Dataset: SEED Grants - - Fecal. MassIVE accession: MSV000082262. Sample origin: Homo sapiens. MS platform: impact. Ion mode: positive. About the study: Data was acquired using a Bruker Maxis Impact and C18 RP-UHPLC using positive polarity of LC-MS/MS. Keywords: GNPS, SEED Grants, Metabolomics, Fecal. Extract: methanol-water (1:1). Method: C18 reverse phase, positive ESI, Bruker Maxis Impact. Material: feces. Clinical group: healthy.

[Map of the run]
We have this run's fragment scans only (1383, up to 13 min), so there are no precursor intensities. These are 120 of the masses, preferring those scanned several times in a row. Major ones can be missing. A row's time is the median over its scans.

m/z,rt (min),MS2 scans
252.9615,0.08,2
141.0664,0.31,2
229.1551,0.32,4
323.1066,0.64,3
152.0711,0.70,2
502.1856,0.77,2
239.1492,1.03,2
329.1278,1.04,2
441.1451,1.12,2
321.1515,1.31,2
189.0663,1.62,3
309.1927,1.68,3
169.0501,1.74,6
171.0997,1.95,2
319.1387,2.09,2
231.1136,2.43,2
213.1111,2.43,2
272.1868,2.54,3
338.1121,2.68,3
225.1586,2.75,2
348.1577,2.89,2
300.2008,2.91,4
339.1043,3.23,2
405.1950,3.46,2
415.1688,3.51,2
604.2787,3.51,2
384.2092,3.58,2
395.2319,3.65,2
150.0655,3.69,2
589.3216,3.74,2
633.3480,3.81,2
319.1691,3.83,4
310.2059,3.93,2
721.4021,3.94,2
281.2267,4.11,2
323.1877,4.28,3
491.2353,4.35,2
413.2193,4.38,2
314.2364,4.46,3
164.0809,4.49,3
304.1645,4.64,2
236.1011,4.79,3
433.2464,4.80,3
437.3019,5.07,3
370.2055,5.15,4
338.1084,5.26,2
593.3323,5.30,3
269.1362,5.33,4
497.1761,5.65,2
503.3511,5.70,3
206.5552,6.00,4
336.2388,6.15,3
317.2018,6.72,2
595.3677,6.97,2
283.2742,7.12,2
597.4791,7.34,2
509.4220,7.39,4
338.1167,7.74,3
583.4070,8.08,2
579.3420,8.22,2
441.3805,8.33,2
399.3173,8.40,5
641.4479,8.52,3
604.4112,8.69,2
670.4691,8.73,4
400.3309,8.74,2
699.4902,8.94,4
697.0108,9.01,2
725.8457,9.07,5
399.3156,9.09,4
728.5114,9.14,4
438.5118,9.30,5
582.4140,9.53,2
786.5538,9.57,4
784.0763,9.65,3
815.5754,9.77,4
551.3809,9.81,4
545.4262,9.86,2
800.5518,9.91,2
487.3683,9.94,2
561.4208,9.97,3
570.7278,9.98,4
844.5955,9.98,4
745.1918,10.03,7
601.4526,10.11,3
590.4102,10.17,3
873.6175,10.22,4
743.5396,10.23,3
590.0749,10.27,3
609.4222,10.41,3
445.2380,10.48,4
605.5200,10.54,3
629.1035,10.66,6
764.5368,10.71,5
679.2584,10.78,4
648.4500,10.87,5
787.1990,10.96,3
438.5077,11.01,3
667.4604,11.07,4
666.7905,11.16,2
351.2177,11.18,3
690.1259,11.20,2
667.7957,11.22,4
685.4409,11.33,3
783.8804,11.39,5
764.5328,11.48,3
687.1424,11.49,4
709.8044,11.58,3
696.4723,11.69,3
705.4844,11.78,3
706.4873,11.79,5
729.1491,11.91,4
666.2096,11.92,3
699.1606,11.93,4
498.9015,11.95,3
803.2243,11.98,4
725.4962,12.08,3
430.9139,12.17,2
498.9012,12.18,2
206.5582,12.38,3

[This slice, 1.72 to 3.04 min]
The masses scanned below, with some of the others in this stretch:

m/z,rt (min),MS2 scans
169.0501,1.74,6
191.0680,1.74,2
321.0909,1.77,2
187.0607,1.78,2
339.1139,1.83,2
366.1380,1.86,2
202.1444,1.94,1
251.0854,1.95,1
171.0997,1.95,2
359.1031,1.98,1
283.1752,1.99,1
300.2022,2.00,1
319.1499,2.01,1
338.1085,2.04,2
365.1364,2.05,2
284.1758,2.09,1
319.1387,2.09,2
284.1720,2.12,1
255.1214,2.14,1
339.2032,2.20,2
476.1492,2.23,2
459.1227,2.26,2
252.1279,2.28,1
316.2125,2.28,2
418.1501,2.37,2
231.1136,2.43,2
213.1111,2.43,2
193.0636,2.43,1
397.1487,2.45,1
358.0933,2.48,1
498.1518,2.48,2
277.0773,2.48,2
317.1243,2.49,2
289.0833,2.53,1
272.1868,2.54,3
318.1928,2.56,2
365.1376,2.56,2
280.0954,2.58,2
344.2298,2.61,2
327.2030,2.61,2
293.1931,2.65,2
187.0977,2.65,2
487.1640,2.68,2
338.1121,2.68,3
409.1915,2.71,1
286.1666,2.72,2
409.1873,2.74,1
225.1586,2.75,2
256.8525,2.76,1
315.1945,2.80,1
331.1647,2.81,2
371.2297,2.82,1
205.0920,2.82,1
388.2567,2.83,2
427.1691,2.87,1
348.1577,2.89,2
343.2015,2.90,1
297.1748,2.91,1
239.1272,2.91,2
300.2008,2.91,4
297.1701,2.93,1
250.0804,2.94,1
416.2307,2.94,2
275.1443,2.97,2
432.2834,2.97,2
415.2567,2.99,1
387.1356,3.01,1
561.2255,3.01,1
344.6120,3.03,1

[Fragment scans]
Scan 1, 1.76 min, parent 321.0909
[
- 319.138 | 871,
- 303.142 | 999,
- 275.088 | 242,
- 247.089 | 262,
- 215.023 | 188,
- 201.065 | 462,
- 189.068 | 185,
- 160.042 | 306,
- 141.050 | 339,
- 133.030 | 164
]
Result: Neutral losses: CH2O2 to 275.088, C2H2O3 to 247.089.

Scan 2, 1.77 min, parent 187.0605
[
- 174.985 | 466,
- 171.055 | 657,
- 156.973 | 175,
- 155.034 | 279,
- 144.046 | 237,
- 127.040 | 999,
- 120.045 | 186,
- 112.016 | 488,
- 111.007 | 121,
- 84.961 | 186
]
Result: Ion formula C8H11O5+; adduct and structure open. This ion alone may not settle the call. Much of the strong signal is not assigned to this ion.

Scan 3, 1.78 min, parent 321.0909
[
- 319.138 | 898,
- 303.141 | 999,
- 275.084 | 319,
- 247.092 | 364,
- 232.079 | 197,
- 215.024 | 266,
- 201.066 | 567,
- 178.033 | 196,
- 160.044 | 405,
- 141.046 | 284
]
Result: Neutral losses: CH2O2 to 275.084, C2H2O3 to 247.092.

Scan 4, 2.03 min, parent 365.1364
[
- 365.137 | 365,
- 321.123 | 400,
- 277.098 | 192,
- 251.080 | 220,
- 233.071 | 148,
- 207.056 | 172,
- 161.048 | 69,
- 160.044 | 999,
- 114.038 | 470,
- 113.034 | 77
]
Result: Tentative composition C20H22NaO5+. This ion alone may not settle the call. Much of the strong signal is not assigned to this ion.

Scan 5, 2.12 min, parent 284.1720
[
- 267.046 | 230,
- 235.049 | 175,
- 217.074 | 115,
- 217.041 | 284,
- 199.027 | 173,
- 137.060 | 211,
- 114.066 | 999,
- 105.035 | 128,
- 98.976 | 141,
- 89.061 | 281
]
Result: Fragments with one fitting formula: 89.061 C4H9O2+. Candidate ion formulas, none certain: C11H26NO7+ 0.09.

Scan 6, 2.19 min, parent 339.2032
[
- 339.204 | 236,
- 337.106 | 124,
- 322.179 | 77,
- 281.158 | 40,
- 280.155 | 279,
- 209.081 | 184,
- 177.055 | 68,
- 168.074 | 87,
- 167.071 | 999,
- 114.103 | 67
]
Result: Candidate ion formulas, none certain: C16H27N4O4+ 0.83. The first would be C16H26N4O4 as [M+H]+. Under C16H27N4O4+: peaks explained: 322.179 C16H24N3O4+, 280.155 C15H22NO4+, 209.081 C11H13O4+, 177.055 C10H9O3+, 167.071 C9H11O3+, 114.103 C5H12N3+.

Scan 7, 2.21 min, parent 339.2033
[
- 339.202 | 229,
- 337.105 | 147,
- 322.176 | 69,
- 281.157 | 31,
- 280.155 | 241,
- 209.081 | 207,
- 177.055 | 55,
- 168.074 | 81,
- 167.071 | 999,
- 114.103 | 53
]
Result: Candidate ion formulas, none certain: C16H27N4O4+ 0.58. The first would be C16H26N4O4 as [M+H]+. Under C16H27N4O4+: assigned product ions: 322.176 C16H24N3O4+, 280.155 C15H22NO4+, 209.081 C11H13O4+, 177.055 C10H9O3+, 167.071 C9H11O3+, 114.103 C5H12N3+.

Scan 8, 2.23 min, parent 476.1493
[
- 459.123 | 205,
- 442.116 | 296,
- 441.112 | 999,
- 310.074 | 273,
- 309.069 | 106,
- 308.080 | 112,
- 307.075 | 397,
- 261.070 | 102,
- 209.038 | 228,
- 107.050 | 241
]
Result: Tentative composition C22H26N3O7S+.
Assigned peaks: 107.050 = C7H7O+; 441.112 = C22H21N2O6S+ (H2O + NH3 lost); 459.123 = C22H23N2O7S+ (NH3 lost)

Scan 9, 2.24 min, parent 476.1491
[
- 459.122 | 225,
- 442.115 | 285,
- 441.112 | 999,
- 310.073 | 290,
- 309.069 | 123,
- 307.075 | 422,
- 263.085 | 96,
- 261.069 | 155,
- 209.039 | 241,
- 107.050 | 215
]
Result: Tentative composition C22H26N3O7S+.
Assigned peaks: 107.050 = C7H7O+; 441.112 = C22H21N2O6S+ (H2O + NH3 lost); 459.122 = C22H23N2O7S+ (NH3 lost)

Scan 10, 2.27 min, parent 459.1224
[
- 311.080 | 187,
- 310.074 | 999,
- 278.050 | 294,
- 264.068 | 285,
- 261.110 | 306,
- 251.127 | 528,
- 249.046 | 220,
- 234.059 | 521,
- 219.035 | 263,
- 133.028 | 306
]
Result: Tentative composition C22H23N2O7S+. This ion alone may not settle the call.
Assigned peaks: 133.028 = C8H5O2+; 278.050 = C13H12NO4S+; 311.080 = C20H11N2O2+

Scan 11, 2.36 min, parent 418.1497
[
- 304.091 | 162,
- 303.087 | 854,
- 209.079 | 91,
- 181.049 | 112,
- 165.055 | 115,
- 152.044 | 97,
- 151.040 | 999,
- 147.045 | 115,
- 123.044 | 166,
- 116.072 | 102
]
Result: Ion C21H24NO8+, likely [M+H]+ of C21H23NO8; structure open. Class: Flavonoids.
Assigned peaks: 116.072 = C5H10NO2+; 123.044 = C7H7O2+; 147.045 = C9H7O2+; 151.040 = C8H7O3+; 165.055 = C9H9O3+; 181.049 = C9H9O4+; 209.079 = C11H13O4+; 303.087 = C16H15O6+
Chance of each structure for C21H23NO8 [M+H]+: O=C(O)C1CCCN1Cc1c(O)cc(O)c2c1OC(c1ccc(O)c(O)c1)C(O)C2 (in silico), p=0.17; none of these, p=0.83

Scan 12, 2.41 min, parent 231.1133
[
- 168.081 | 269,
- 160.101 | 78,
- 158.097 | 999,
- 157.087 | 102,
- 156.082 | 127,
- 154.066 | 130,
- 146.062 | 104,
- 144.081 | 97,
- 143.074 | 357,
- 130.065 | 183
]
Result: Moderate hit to Tetrahydroharman-3-carboxylic acid, CC1NC(C(=O)O)Cc2c1[nH]c1ccccc21; C13H14N2O2 as [M+H]+. The formula is firmer than the structure. Class: Alkaloids and derivatives / Harmala alkaloids.
Assigned peaks: 130.065 = C9H8N+; 144.081 = C10H10N+ (C3H5NO2 lost); 146.062 = C9H8NO+ (C4H7NO lost); 154.066 = C11H8N+ (C2H7NO2 lost); 156.082 = C11H10N+ (C2H5NO2 lost); 158.097 = C11H12N+ (C2H3NO2 lost); 168.081 = C12H10N+ (CH5NO2 lost)

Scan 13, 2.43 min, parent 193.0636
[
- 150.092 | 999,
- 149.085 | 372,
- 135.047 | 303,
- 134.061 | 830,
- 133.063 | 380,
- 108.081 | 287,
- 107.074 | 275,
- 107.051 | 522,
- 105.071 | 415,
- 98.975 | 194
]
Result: Not annotated.

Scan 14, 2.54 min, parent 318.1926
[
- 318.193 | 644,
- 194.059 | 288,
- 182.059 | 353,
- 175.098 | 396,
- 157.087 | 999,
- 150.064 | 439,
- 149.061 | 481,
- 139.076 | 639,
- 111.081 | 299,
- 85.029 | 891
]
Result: [M+H]+ of CAR 8:1;O2, C15H27NO6 (rule-based lipid annotation). Only the carbons, unsaturation and extra oxygens of the chain are known.
Assigned peaks: 85.029 = C4H5O2+; 111.081 = C7H11O+; 139.076 = C8H11O2+; 149.061 = C9H9O2+; 157.087 = C8H13O3+; 175.098 = C8H15O4+; 318.193 = C15H28NO6+ (precursor)

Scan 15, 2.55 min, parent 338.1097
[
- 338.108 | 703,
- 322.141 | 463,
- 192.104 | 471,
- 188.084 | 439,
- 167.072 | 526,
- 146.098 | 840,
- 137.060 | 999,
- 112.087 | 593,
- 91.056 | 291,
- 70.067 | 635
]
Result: No annotation.

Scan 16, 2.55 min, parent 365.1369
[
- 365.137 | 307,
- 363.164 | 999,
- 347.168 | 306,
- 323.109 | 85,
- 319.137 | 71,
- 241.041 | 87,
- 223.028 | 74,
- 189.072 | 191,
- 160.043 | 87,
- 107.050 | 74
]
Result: Ion formula C20H22NaO5+; adduct and structure open. This ion alone may not settle the call. Much of the strong signal is not assigned to this ion.

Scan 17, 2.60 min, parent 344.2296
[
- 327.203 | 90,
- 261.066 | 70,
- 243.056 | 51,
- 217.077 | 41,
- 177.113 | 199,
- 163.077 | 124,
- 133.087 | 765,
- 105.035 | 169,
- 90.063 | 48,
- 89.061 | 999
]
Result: [M+NH4]+ of C14H30O8: heptaethylene glycol, OCCOCCOCCOCCOCCOCCOCCO. Class: Organooxygen compounds.
Assigned peaks: 89.061 = C4H9O2+; 105.035 = C7H5O+; 133.087 = C6H13O3+; 163.077 = C10H11O2+; 177.113 = C8H17O4+; 327.203 = C14H31O8+ (NH3 lost)
Chance of each structure for C14H30O8 [M+NH4]+: heptaethylene glycol, OCCOCCOCCOCCOCCOCCOCCO, p=0.92; none of these, p=0.08

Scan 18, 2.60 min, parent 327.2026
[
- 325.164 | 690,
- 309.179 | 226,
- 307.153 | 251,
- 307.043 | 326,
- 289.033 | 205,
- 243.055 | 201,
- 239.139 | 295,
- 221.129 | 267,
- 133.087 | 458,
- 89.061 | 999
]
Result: Comes out with scan 17, and together they fit one molecule, C14H30O8, as [M+NH4]+ there and [M+H]+ here. Tentatively heptaethylene glycol, OCCOCCOCCOCCOCCOCCOCCO (C14H30O8, [M+H]+). Much of the strong signal is not assigned to this ion.

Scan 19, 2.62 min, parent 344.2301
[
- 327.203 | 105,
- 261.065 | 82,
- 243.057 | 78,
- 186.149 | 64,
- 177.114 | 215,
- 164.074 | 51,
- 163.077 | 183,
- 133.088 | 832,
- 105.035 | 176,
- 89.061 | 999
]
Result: [M+NH4]+ of C14H30O8: heptaethylene glycol, OCCOCCOCCOCCOCCOCCOCCO. Class: Organooxygen compounds.
Assigned peaks: 89.061 = C4H9O2+; 105.035 = C7H5O+; 133.088 = C6H13O3+; 163.077 = C10H11O2+; 177.114 = C8H17O4+; 186.149 = C10H20NO2+; 327.203 = C14H31O8+ (NH3 lost)
Chance of each structure for C14H30O8 [M+NH4]+: heptaethylene glycol, OCCOCCOCCOCCOCCOCCOCCO, p=0.91; none of these, p=0.09

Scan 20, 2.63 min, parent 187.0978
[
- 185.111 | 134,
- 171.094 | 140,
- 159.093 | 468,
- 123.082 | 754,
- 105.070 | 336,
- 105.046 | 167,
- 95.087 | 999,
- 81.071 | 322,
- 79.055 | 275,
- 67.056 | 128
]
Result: Ion C9H15O4+, likely [M+H]+ of C9H14O4; structure open.
Assigned peaks: 67.056 = C5H7+; 79.055 = C6H7+; 81.071 = C6H9+; 95.087 = C7H11+ (C2H4O4 lost); 105.070 = C8H9+; 123.082 = C8H11O+ (CH2O2 + H2O lost)

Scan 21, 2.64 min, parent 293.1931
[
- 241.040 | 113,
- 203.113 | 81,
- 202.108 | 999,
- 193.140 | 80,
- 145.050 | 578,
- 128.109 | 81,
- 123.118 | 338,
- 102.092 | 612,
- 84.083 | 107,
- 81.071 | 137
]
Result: Fragments with one fitting formula: 123.118 C9H15+, 81.071 C6H9+.

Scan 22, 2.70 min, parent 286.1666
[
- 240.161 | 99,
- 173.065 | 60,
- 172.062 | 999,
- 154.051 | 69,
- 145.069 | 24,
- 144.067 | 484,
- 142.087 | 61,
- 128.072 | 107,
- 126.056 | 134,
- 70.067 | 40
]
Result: Ion C14H24NO5+, likely [M+H]+ of C14H23NO5; structure open. Class: Carboxylic acids and derivatives.
Assigned peaks: 126.056 = C6H8NO2+; 128.072 = C6H10NO2+; 142.087 = C7H12NO2+; 144.067 = C6H10NO3+; 154.051 = C7H8NO3+; 172.062 = C7H10NO4+; 240.161 = C13H22NO3+ (CH2O2 lost)

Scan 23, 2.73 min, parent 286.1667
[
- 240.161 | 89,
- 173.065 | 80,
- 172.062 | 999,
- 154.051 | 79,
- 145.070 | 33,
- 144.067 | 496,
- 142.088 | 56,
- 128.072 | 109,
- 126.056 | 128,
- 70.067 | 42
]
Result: Ion C14H24NO5+, likely [M+H]+ of C14H23NO5; structure open. Class: Carboxylic acids and derivatives.
Assigned peaks: 126.056 = C6H8NO2+; 128.072 = C6H10NO2+; 142.088 = C7H12NO2+; 144.067 = C6H10NO3+; 154.051 = C7H8NO3+; 172.062 = C7H10NO4+; 240.161 = C13H22NO3+ (CH2O2 lost)

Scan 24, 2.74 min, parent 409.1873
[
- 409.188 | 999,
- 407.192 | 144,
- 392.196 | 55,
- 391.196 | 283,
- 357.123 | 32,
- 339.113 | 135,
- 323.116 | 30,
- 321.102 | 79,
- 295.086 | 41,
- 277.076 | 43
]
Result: Tentative composition C19H30NaO8+. This scan alone may not settle the call.

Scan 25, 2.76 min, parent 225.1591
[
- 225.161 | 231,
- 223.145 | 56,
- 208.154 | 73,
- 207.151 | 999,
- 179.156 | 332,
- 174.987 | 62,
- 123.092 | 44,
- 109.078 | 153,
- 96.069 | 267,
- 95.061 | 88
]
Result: Ion C12H21N2O2+, likely [M+H]+ of C12H20N2O2; structure open. Class: Fatty Acyls.
Assigned peaks: 95.061 = C5H7N2+; 109.078 = C6H9N2+; 123.092 = C7H11N2+; 179.156 = C11H19N2+ (CH2O2 lost); 207.151 = C12H19N2O+ (H2O lost); 225.161 = C12H21N2O2+ (precursor)
Chance of each structure for C12H20N2O2 [M+H]+: 8-(1-methylimidazol-2-yl)octanoic acid, Cn1ccnc1CCCCCCCC(=O)O, p=0.50; none of these, p=0.50

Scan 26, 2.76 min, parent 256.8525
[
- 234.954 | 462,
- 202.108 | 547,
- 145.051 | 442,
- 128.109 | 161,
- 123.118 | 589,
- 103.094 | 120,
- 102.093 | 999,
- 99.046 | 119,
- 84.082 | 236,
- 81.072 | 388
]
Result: No annotation.

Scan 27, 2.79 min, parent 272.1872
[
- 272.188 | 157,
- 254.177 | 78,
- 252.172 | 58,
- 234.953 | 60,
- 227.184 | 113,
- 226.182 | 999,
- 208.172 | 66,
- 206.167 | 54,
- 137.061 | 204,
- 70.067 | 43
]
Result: Ion C14H26NO4+, likely [M+H]+ of C14H25NO4; structure open. Class: Carboxylic acids and derivatives.
Assigned peaks: 70.067 = C4H8N+; 137.061 = C8H9O2+; 208.172 = C13H22NO+ (CH2O2 + H2O lost); 226.182 = C13H24NO2+ (CH2O2 lost); 254.177 = C14H24NO3+ (H2O lost); 272.188 = C14H26NO4+ (precursor)

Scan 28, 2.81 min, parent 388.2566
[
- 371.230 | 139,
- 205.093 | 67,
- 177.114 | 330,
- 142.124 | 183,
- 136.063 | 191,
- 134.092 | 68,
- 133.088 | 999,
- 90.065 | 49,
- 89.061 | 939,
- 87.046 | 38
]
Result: [M+NH4]+ of C16H34O9, probably Octaethylene glycol, OCCOCCOCCOCCOCCOCCOCCOCCO. Class: Organooxygen compounds.
Assigned peaks: 89.061 = C4H9O2+; 133.088 = C6H13O3+; 177.114 = C8H17O4+; 371.230 = C16H35O9+ (NH3 lost)
Chance of each structure for C16H34O9 [M+NH4]+: Octaethylene glycol, OCCOCCOCCOCCOCCOCCOCCOCCO, p=0.87; none of these, p=0.13

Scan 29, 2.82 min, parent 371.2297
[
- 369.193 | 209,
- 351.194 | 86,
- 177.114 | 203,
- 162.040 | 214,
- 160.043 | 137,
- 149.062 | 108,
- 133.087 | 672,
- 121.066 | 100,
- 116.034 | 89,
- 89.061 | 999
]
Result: Elutes with scan 28, and the two masses fit one molecule, C16H34O9, as [M+NH4]+ there and [M+H]+ here. Tentatively Octaethylene glycol, OCCOCCOCCOCCOCCOCCOCCOCCO (C16H34O9, [M+H]+). This scan alone may not settle the call.
Assigned peaks: 89.061 = C4H9O2+; 121.066 = C8H9O+; 133.087 = C6H13O3+; 149.062 = C9H9O2+; 177.114 = C8H17O4+
Chance of each structure for C16H34O9 [M+H]+: Octaethylene glycol, OCCOCCOCCOCCOCCOCCOCCOCCO, p=0.64; none of these, p=0.36

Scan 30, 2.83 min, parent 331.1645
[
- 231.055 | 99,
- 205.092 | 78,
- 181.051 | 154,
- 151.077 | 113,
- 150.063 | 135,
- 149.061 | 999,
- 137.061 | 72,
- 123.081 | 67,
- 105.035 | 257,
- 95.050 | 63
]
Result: Candidate ion formulas, none certain: C18H23N2O4+ 0.27.

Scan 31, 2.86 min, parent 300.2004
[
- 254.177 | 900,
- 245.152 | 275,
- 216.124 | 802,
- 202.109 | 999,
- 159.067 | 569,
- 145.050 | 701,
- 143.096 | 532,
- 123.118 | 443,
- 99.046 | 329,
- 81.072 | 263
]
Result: Tentative composition C12H30NO7+. This spectrum alone may not be enough to confirm it.
Assigned peaks: 81.072 = C6H9+; 99.046 = C5H7O2+; 123.118 = C9H15+; 145.050 = C6H9O4+; 159.067 = C7H11O4+; 202.109 = C9H16NO4+; 216.124 = C10H18NO4+

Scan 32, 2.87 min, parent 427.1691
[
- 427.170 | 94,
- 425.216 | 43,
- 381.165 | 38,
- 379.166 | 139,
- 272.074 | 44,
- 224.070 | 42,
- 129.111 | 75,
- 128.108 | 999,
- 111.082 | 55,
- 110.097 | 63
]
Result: [M+H]+ of C17H31ClN2O6S; a weak lead is CSC1OC(C(NC(=O)C2CCC(CO)CCN2)C(C)Cl)C(O)C(O)C1O or something close to it.
Assigned peaks: 110.097 = C7H12N+; 111.082 = C7H11O+; 128.108 = C7H14NO+; 272.074 = C9H19ClNO4S+; 379.166 = C16H28ClN2O6+ (CH4S lost); 427.170 = C17H32ClN2O6S+ (precursor)
Chance of each structure for C17H31ClN2O6S [M+H]+: CSC1OC(C(NC(=O)C2CCC(CO)CCN2)C(C)Cl)C(O)C(O)C1O, p=0.14; CSC1OC(C(NC(=O)C2CC(CCO)CCN2)C(C)Cl)C(O)C(O)C1O (in silico), p=0.04; CSC1OC(C(NC(=O)C2CC(CCCO)CN2)C(C)Cl)C(O)C(O)C1O (in silico), p=0.04; none of these, p=0.78

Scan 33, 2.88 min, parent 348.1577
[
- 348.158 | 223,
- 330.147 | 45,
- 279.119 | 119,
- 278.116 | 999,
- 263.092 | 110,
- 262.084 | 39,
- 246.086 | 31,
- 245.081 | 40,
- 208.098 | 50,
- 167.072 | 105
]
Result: Tentative composition C17H22N3O5+.
Assigned peaks: 167.072 = C9H11O3+; 208.098 = C11H14NO3+; 263.092 = C14H15O5+ (C3H7N3 lost); 278.116 = C13H16N3O4+ (C4H6O lost); 330.147 = C17H20N3O4+ (H2O lost); 348.158 = C17H22N3O5+ (precursor)

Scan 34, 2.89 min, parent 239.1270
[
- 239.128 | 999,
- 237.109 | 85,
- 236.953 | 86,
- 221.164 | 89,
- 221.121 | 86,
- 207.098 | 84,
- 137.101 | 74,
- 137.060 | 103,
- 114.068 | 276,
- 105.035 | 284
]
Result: Unknown.

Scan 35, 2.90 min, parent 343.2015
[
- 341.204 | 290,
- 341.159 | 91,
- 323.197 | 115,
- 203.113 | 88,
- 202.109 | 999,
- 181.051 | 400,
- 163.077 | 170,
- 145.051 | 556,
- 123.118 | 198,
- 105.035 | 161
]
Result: Neutral losses: HF to 323.197. Fragments with one fitting formula: 123.118 C9H15+. Candidate ion formulas, none certain: C20H27N2O3+ 0.36.

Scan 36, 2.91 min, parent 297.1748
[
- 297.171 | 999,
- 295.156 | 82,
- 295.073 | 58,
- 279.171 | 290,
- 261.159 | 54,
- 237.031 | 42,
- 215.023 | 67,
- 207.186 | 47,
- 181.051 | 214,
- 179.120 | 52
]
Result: Unknown.

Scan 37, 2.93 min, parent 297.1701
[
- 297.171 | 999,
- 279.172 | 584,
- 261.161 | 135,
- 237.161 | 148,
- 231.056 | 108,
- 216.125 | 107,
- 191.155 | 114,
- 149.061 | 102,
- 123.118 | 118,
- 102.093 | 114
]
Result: Fragments with one fitting formula: 123.118 C9H15+, 102.093 C5H12NO+.

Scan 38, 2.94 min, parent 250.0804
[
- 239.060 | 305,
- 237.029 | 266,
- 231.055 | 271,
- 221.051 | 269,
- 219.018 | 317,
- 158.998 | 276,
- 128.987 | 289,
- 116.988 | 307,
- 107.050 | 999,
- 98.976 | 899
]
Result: Reads as metal adduct ion.

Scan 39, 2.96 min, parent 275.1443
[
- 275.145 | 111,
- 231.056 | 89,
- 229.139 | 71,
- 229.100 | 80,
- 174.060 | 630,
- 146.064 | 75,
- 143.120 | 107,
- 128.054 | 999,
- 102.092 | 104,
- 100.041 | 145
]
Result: Tentative composition C12H23N2O3S+.
Assigned peaks: 100.041 = C4H6NO2+; 102.092 = C5H12NO+; 128.054 = C6H10NS+; 143.120 = C7H15N2O+; 146.064 = C6H12NOS+; 174.060 = C7H12NO2S+; 229.100 = C10H17N2O2S+ (C2H6O lost); 229.139 = C11H21N2OS+ (CH2O2 lost); 275.145 = C12H23N2O3S+ (precursor)

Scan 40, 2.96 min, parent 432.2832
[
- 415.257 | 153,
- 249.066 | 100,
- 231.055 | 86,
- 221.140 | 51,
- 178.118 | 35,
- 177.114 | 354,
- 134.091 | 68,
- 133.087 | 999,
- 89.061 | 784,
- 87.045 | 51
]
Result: [M+NH4]+ of C18H38O10, probably Nonaethylene glycol, OCCOCCOCCOCCOCCOCCOCCOCCOCCO. Class: Organooxygen compounds.
Assigned peaks: 87.045 = C4H7O2+; 89.061 = C4H9O2+; 133.087 = C6H13O3+; 177.114 = C8H17O4+; 221.140 = C10H21O5+; 415.257 = C18H39O10+ (NH3 lost)
Chance of each structure for C18H38O10 [M+NH4]+: Nonaethylene glycol, OCCOCCOCCOCCOCCOCCOCCOCCOCCO, p=0.86; none of these, p=0.14

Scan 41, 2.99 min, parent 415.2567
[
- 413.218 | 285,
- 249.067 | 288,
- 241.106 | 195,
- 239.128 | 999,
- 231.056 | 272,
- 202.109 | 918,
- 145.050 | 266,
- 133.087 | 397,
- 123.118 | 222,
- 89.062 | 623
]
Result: Elutes with scan 40, and together they fit one molecule, C18H38O10, as [M+NH4]+ there and [M+H]+ here. That would make the ion C18H39O10+.

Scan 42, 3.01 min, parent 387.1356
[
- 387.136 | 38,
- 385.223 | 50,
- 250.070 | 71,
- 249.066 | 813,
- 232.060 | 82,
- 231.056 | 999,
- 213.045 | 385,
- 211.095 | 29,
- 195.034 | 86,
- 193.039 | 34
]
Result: Candidate ion formulas, none certain: C20H20FN2O5+ 0.08.

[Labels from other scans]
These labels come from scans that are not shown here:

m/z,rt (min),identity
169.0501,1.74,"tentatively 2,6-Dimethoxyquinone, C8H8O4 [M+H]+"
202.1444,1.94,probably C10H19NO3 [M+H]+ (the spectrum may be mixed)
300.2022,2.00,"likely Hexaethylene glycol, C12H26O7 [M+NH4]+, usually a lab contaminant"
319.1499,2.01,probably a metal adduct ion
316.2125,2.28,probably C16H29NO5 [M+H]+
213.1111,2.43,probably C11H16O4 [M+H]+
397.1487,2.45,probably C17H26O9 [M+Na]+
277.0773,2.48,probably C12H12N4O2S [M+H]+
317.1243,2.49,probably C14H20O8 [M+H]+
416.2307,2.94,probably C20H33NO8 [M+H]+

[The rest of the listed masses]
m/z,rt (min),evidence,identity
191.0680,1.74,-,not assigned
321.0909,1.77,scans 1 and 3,not assigned
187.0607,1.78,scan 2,probably C8H11O5+ (the spectrum may be mixed)
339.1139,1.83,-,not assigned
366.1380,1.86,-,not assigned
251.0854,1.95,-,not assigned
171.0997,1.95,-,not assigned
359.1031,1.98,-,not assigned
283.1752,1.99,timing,"probably [M+H]+ of the molecule that gives 300.2022 (likely Hexaethylene glycol), usually a lab contaminant"
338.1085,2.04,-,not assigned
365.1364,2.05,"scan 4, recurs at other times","tentatively C20H22NaO5+ (the spectrum may be mixed) (perhaps background, or a peak's tail)"
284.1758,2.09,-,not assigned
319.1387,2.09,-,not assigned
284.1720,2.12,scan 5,not assigned
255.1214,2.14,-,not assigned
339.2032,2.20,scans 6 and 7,not assigned
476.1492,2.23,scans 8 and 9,tentatively C22H26N3O7S+
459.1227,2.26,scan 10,tentatively C22H23N2O7S+
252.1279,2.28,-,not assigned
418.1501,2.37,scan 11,probably C21H23NO8 [M+H]+
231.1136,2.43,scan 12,"tentatively Tetrahydroharman-3-carboxylic acid or an isomer, C13H14N2O2 [M+H]+"
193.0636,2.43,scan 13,not assigned
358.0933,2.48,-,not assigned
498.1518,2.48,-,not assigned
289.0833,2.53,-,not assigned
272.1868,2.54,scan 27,probably C14H25NO4 [M+H]+
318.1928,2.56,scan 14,"CAR 8:1;O2, C15H27NO6 [M+H]+"
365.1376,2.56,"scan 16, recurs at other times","probably C20H22NaO5+ (the spectrum may be mixed) (perhaps background, or a peak's tail)"
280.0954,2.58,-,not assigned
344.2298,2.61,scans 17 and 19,"heptaethylene glycol, C14H30O8 [M+NH4]+, usually a lab contaminant"
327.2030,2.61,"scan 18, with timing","probably [M+H]+ of the molecule that gives 344.2298 (heptaethylene glycol), usually a lab contaminant"
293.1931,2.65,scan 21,not assigned
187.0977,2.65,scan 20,probably C9H14O4 [M+H]+
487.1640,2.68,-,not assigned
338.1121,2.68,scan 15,not assigned
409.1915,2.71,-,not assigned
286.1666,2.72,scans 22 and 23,probably C14H23NO5 [M+H]+
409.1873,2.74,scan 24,tentatively C19H30NaO8+
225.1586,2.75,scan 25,probably C12H20N2O2 [M+H]+
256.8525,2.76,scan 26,not assigned
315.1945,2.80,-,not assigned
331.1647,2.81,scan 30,not assigned
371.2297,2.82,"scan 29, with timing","probably [M+H]+ of the molecule that gives 388.2567 (likely Octaethylene glycol), usually a lab contaminant"
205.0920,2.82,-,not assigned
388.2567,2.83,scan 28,"likely Octaethylene glycol, C16H34O9 [M+NH4]+, usually a lab contaminant"
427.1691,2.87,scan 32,"tentatively CSC1OC(C(NC(=O)C2CCC(CO)CCN2)C(C)Cl)C(O)C(O)C1O or an isomer, C17H31ClN2O6S [M+H]+"
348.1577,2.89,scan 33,tentatively C17H22N3O5+
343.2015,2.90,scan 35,not assigned
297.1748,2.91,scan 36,not assigned
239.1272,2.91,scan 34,not assigned
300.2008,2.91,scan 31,tentatively C12H30NO7+
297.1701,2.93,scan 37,not assigned
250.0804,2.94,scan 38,probably a metal adduct ion
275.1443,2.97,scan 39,tentatively C12H23N2O3S+
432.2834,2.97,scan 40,"likely Nonaethylene glycol, C18H38O10 [M+NH4]+, usually a lab contaminant"
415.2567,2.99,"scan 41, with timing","probably [M+H]+ of the molecule that gives 432.2834 (likely Nonaethylene glycol), usually a lab contaminant"
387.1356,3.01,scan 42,not assigned
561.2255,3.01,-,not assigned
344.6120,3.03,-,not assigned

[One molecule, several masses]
- At 2.00 min, 2 masses probably come from one molecule, likely Hexaethylene glycol (C12H26O7), usually a lab contaminant: 300.2022 [M+NH4]+ and 283.1752 [M+H]+.
- At 2.61 min, 2 masses probably come from one molecule, heptaethylene glycol (C14H30O8), usually a lab contaminant: 344.2298 [M+NH4]+ and 327.2030 [M+H]+.
- At 2.83 min, 2 masses probably come from one molecule, likely Octaethylene glycol (C16H34O9), usually a lab contaminant: 388.2567 [M+NH4]+ and 371.2297 [M+H]+.
- At 2.97 min, 2 masses probably come from one molecule, likely Nonaethylene glycol (C18H38O10), usually a lab contaminant: 432.2834 [M+NH4]+ and 415.2567 [M+H]+.